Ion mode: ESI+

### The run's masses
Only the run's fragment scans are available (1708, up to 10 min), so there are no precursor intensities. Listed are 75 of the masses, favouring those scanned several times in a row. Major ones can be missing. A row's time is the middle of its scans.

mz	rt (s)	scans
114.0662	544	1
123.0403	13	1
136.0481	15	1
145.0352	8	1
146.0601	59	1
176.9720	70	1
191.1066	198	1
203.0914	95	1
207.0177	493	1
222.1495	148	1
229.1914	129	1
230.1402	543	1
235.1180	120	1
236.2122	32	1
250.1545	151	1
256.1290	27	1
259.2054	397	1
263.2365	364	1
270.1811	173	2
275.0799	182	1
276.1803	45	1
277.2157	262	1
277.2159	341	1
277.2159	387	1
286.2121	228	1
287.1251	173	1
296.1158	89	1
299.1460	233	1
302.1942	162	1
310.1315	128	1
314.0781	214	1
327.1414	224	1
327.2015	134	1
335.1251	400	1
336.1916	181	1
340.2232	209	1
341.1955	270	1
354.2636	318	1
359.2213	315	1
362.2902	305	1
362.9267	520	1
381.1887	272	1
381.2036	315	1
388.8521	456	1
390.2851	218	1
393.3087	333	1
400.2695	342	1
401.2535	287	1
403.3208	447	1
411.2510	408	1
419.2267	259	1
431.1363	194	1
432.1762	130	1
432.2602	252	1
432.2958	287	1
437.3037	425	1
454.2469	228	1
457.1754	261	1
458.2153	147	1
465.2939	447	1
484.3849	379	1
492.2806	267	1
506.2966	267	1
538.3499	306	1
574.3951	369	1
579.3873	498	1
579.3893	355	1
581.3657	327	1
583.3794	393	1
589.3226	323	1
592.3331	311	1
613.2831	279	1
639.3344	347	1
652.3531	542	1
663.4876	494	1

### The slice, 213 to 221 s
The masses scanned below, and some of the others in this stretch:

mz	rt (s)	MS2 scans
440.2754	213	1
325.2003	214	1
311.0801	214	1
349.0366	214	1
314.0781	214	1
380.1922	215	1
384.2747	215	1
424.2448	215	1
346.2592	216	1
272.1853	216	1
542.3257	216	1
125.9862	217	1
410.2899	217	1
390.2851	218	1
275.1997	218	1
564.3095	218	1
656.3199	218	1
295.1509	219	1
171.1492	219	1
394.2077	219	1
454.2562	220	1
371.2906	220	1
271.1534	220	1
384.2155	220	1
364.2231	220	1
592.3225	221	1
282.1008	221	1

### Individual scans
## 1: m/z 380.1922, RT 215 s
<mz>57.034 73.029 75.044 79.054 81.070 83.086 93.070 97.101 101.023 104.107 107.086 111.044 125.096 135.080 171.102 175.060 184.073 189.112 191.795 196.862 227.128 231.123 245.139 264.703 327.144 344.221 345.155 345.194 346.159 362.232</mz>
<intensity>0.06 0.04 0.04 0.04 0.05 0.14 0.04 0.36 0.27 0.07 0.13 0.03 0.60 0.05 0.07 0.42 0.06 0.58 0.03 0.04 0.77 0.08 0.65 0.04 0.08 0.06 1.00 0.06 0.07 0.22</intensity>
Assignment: Best ion formula, uncertain: C16H30NO9+.
Assigned peaks:
  57.034 C3H5O+
  73.029 C3H5O2+
  81.070 C6H9+
  83.086 C6H11+
  97.101 C7H13+
  101.023 C4H5O3+
  107.086 C8H11+
  125.096 C8H13O+
  135.080 C9H11O+
  171.102 C9H15O3+
  175.060 C7H11O5+
  189.112 C9H17O4+
  227.128 C12H19O4+
  231.123 C11H19O5+
  245.139 C12H21O5+
  327.144 C16H23O7+
  345.155 C16H25O8+

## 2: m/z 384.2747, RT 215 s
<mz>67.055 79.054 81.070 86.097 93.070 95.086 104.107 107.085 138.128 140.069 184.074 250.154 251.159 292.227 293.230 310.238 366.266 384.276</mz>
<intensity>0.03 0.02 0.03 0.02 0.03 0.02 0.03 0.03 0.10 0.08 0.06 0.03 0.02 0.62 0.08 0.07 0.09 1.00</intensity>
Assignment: Best ion formula, uncertain: C21H38NO5+. The call may need more than this one scan. (p = 0.58).
Assigned peaks:
  67.055 C5H7+
  81.070 C6H9+
  93.070 C7H9+
  107.085 C8H11+
  292.227 C18H30NO2+
  310.238 C18H32NO3+
  366.266 C21H36NO4+
  384.276 C21H38NO5+ precursor

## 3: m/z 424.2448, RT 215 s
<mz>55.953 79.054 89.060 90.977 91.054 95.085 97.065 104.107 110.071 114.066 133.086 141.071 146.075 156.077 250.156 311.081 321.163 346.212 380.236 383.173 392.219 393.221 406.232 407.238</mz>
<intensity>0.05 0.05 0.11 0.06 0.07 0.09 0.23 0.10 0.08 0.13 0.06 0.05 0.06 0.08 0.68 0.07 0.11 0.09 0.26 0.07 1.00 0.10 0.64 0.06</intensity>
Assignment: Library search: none. Formula candidates: C21H34N3O6+, score 0.28. Neutral losses: CH4O to 392.219. Low-mass fragments fit 141.071 C11H9+, 133.086 C6H13O3+, 104.107 C5H14NO+, 97.065 C6H9O+, 95.085 C7H11+, 91.054 C7H7+, 89.060 C4H9O2+, 79.054 C6H7+.

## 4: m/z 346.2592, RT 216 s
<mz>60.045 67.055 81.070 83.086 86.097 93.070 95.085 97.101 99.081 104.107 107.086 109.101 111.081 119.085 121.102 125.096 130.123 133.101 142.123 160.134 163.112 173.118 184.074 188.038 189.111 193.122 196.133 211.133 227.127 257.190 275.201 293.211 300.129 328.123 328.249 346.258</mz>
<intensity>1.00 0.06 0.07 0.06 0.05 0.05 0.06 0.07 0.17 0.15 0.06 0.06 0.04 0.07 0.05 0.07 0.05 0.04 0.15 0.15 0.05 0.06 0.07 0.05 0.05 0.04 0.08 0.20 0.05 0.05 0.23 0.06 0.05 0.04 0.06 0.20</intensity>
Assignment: Best ion formula, uncertain: C18H36NO5+. (p = 0.83).
Assigned peaks:
  60.045 C2H6NO+
  67.055 C5H7+
  81.070 C6H9+
  83.086 C6H11+
  86.097 C5H12N+
  93.070 C7H9+
  95.085 C7H11+
  97.101 C7H13+
  99.081 C6H11O+
  104.107 C5H14NO+
  107.086 C8H11+
  109.101 C8H13+
  111.081 C7H11O+
  119.085 C9H11+
  121.102 C9H13+
  125.096 C8H13O+
  130.123 C7H16NO+
  133.101 C10H13+
  142.123 C8H16NO+
  160.134 C8H18NO2+
  163.112 C11H15O+
  173.118 C9H17O3+
  257.190 C18H25O+
  275.201 C18H27O2+
  293.211 C18H29O3+
  328.249 C18H34NO4+
  346.258 C18H36NO5+ precursor

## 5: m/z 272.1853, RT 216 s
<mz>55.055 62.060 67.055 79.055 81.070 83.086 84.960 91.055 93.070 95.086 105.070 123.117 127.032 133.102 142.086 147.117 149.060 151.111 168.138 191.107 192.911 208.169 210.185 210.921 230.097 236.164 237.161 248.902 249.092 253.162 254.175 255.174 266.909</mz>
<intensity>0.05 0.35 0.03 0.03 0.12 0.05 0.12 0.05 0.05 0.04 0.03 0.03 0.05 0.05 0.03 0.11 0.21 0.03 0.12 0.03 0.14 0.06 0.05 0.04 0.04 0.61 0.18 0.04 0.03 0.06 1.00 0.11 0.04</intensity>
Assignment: C14H26NO4+; most likely C14H25NO4 as [M+H]+. No structure assigned. (p = 0.90).
Assigned peaks:
  55.055 C4H7+
  62.060 C2H8NO+
  81.070 C6H9+
  83.086 C6H11+
  91.055 C7H7+
  93.070 C7H9+
  95.086 C7H11+
  133.102 C10H13+
  147.117 C11H15+
  149.060 C9H9O2+
  168.138 C10H18NO+
  208.169 C13H22NO+
  210.185 C13H24NO+
  236.164 C14H22NO2+
  254.175 C14H24NO3+

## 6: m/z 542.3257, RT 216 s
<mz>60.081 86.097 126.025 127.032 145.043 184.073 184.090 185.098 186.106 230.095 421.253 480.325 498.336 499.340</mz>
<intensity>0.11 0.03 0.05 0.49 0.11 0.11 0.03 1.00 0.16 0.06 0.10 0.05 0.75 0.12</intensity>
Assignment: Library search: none. No formula scored well. Neutral losses: CO2 to 498.336. Low-mass fragments fit 60.081 C3H10N+.

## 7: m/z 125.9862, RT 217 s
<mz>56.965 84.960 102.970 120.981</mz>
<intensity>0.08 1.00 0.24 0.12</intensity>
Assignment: Probably not a sample metabolite as such: calcium adduct ion, CaC3H4NO2+. (p = 0.65)

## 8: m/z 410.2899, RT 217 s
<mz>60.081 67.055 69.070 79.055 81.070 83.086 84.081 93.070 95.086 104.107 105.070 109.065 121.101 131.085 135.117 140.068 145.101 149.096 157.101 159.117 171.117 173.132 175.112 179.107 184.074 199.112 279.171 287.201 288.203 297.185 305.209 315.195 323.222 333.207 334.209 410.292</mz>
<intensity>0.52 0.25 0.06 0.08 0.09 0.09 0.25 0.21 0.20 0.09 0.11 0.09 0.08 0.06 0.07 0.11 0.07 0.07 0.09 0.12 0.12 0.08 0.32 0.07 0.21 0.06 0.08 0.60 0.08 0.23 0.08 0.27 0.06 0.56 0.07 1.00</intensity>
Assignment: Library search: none. Formula candidates: C23H40NO5+, score 0.77. Assuming C23H40NO5+: peaks explained: 333.207 C20H29O4+, 323.222 C19H31O4+, 315.195 C20H27O3+, 297.185 C20H25O2+, 199.112 C14H15O+, 179.107 C11H15O2+, 175.112 C12H15O+, 173.132 C13H17+, 171.117 C13H15+, 159.117 C12H15+, 157.101 C12H13+, 149.096 C10H13O+, 145.101 C11H13+, 135.117 C10H15+, 131.085 C10H11+, 121.101 C9H13+, 109.065 C7H9O+, 105.070 C8H9+, 104.107 C5H14NO+, 95.086 C7H11+, 93.070 C7H9+, 84.081 C5H10N+, 83.086 C6H11+, 81.070 C6H9+, 79.055 C6H7+, 69.070 C5H9+, 67.055 C5H7+, 60.081 C3H10N+.

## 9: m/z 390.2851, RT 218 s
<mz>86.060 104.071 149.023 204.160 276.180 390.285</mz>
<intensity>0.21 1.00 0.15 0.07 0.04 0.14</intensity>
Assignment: Best ion formula, uncertain: C20H40NO6+. A better scan would help confirm this. (p = 0.67).
Assigned peaks:
  149.023 C8H5O3+
  204.160 C10H22NO3+
  276.180 C13H26NO5+
  390.285 C20H40NO6+ precursor

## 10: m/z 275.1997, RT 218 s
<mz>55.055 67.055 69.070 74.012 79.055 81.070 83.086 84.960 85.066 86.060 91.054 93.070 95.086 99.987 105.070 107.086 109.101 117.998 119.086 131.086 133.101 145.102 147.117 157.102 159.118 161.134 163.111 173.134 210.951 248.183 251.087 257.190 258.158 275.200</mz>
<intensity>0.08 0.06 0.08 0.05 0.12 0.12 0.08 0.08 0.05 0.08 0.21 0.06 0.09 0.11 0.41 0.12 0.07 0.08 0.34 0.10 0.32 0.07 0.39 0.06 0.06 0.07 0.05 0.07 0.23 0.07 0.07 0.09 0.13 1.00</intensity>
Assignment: Composition C18H27O2+; not identified further. (p = 1.00). Class: Fatty Acyls.
Assigned peaks:
  55.055 C4H7+
  67.055 C5H7+
  69.070 C5H9+
  79.055 C6H7+
  81.070 C6H9+
  83.086 C6H11+
  91.054 C7H7+
  93.070 C7H9+
  95.086 C7H11+
  105.070 C8H9+
  107.086 C8H11+
  109.101 C8H13+
  119.086 C9H11+
  131.086 C10H11+
  133.101 C10H13+
  145.102 C11H13+
  147.117 C11H15+
  157.102 C12H13+
  161.134 C12H17+
  163.111 C11H15O+
  173.134 C13H17+
  257.190 C18H25O+
  275.200 C18H27O2+ precursor

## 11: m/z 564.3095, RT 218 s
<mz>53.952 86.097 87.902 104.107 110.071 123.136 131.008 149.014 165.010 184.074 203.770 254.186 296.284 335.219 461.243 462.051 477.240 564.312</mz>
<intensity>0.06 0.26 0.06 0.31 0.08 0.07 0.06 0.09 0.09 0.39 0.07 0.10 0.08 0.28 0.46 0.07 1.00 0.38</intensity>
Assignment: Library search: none. No formula scored well. Low-mass fragments fit 110.071 C5H8N3+, 104.107 C5H14NO+, 86.097 C5H12N+. Commonly read as 104.107 (choline), though other structures fit.

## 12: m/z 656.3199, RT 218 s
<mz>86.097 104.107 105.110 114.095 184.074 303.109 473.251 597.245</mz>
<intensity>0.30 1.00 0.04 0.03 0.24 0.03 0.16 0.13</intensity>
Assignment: Best ion formula, uncertain: C30H52NNaO11P+. (p = 0.61).
Assigned peaks:
  86.097 C5H12N+
  104.107 C5H14NO+
  597.245 C27H43NaO11P+

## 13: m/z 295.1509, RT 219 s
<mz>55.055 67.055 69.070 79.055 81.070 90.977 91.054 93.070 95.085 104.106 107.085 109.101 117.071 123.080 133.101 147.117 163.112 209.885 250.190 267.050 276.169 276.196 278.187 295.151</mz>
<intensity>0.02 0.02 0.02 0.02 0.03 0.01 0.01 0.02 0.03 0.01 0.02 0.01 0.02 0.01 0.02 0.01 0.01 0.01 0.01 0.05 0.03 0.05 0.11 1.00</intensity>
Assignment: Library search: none. No formula scored well. Low-mass fragments fit 133.101 C10H13+, 117.071 C9H9+, 109.101 C8H13+, 107.085 C8H11+, 104.106 C5H14NO+, 95.085 C7H11+, 93.070 C7H9+, 91.054 C7H7+, 81.070 C6H9+, 79.055 C6H7+, 69.070 C5H9+, 67.055 C5H7+, 55.055 C4H7+.

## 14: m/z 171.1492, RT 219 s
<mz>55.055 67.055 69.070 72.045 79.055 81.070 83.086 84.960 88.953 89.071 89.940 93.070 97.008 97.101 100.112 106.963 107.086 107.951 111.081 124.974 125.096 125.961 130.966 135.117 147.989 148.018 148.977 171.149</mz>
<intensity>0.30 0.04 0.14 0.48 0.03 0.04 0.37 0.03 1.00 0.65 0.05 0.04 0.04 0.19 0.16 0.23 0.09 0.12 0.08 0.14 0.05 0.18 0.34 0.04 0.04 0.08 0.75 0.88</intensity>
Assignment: C9H19N2O+; most likely C9H18N2O as [M+H]+. No structure assigned.

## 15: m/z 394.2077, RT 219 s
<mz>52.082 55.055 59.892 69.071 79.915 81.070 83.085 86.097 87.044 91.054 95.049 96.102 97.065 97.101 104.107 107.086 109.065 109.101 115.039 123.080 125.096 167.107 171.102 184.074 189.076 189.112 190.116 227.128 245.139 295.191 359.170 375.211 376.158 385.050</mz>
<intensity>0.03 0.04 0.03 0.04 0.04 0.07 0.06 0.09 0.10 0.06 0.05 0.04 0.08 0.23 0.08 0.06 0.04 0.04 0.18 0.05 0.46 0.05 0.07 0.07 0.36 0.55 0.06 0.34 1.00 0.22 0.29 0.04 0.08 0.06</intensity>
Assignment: Best ion formula, uncertain: C17H32NO9+.
Assigned peaks:
  81.070 C6H9+
  83.085 C6H11+
  87.044 C4H7O2+
  91.054 C7H7+
  95.049 C6H7O+
  97.065 C6H9O+
  97.101 C7H13+
  107.086 C8H11+
  109.065 C7H9O+
  109.101 C8H13+
  115.039 C5H7O3+
  123.080 C8H11O+
  125.096 C8H13O+
  167.107 C10H15O2+
  171.102 C9H15O3+
  189.076 C8H13O5+
  189.112 C9H17O4+
  227.128 C12H19O4+
  245.139 C12H21O5+
  359.170 C17H27O8+

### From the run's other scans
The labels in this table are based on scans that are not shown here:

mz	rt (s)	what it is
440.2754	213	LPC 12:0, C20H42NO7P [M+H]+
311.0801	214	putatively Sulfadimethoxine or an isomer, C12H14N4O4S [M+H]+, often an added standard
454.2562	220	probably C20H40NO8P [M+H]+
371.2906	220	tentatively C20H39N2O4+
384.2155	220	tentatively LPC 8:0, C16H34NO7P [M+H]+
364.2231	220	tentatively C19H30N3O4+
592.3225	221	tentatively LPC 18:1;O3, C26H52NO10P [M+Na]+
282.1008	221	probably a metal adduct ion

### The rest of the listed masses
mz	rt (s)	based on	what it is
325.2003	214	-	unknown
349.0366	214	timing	probably [M+K]+ of the molecule that gives 311.0801 (putatively Sulfadimethoxine or an isomer), often an added standard
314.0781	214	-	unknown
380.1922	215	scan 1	tentatively C16H30NO9+
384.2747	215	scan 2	tentatively C21H38NO5+
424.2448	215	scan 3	unknown
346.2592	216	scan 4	tentatively C18H36NO5+
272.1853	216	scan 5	probably C14H25NO4 [M+H]+
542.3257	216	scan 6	unknown
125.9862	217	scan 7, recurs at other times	probably a calcium adduct ion (perhaps background, or a peak's tail)
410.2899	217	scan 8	unknown
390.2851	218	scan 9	tentatively C20H40NO6+
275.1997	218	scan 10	C18H27O2+
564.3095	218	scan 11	unknown
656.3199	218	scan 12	tentatively C30H52NNaO11P+
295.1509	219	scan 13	unknown
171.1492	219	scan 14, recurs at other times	probably C9H18N2O [M+H]+ (perhaps background, or a peak's tail)
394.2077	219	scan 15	tentatively C17H32NO9+
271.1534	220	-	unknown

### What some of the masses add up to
- At 214 s, 2 masses probably come from one molecule, putatively Sulfadimethoxine or an isomer (C12H14N4O4S), often an added standard: 311.0801 [M+H]+ and 349.0366 [M+K]+.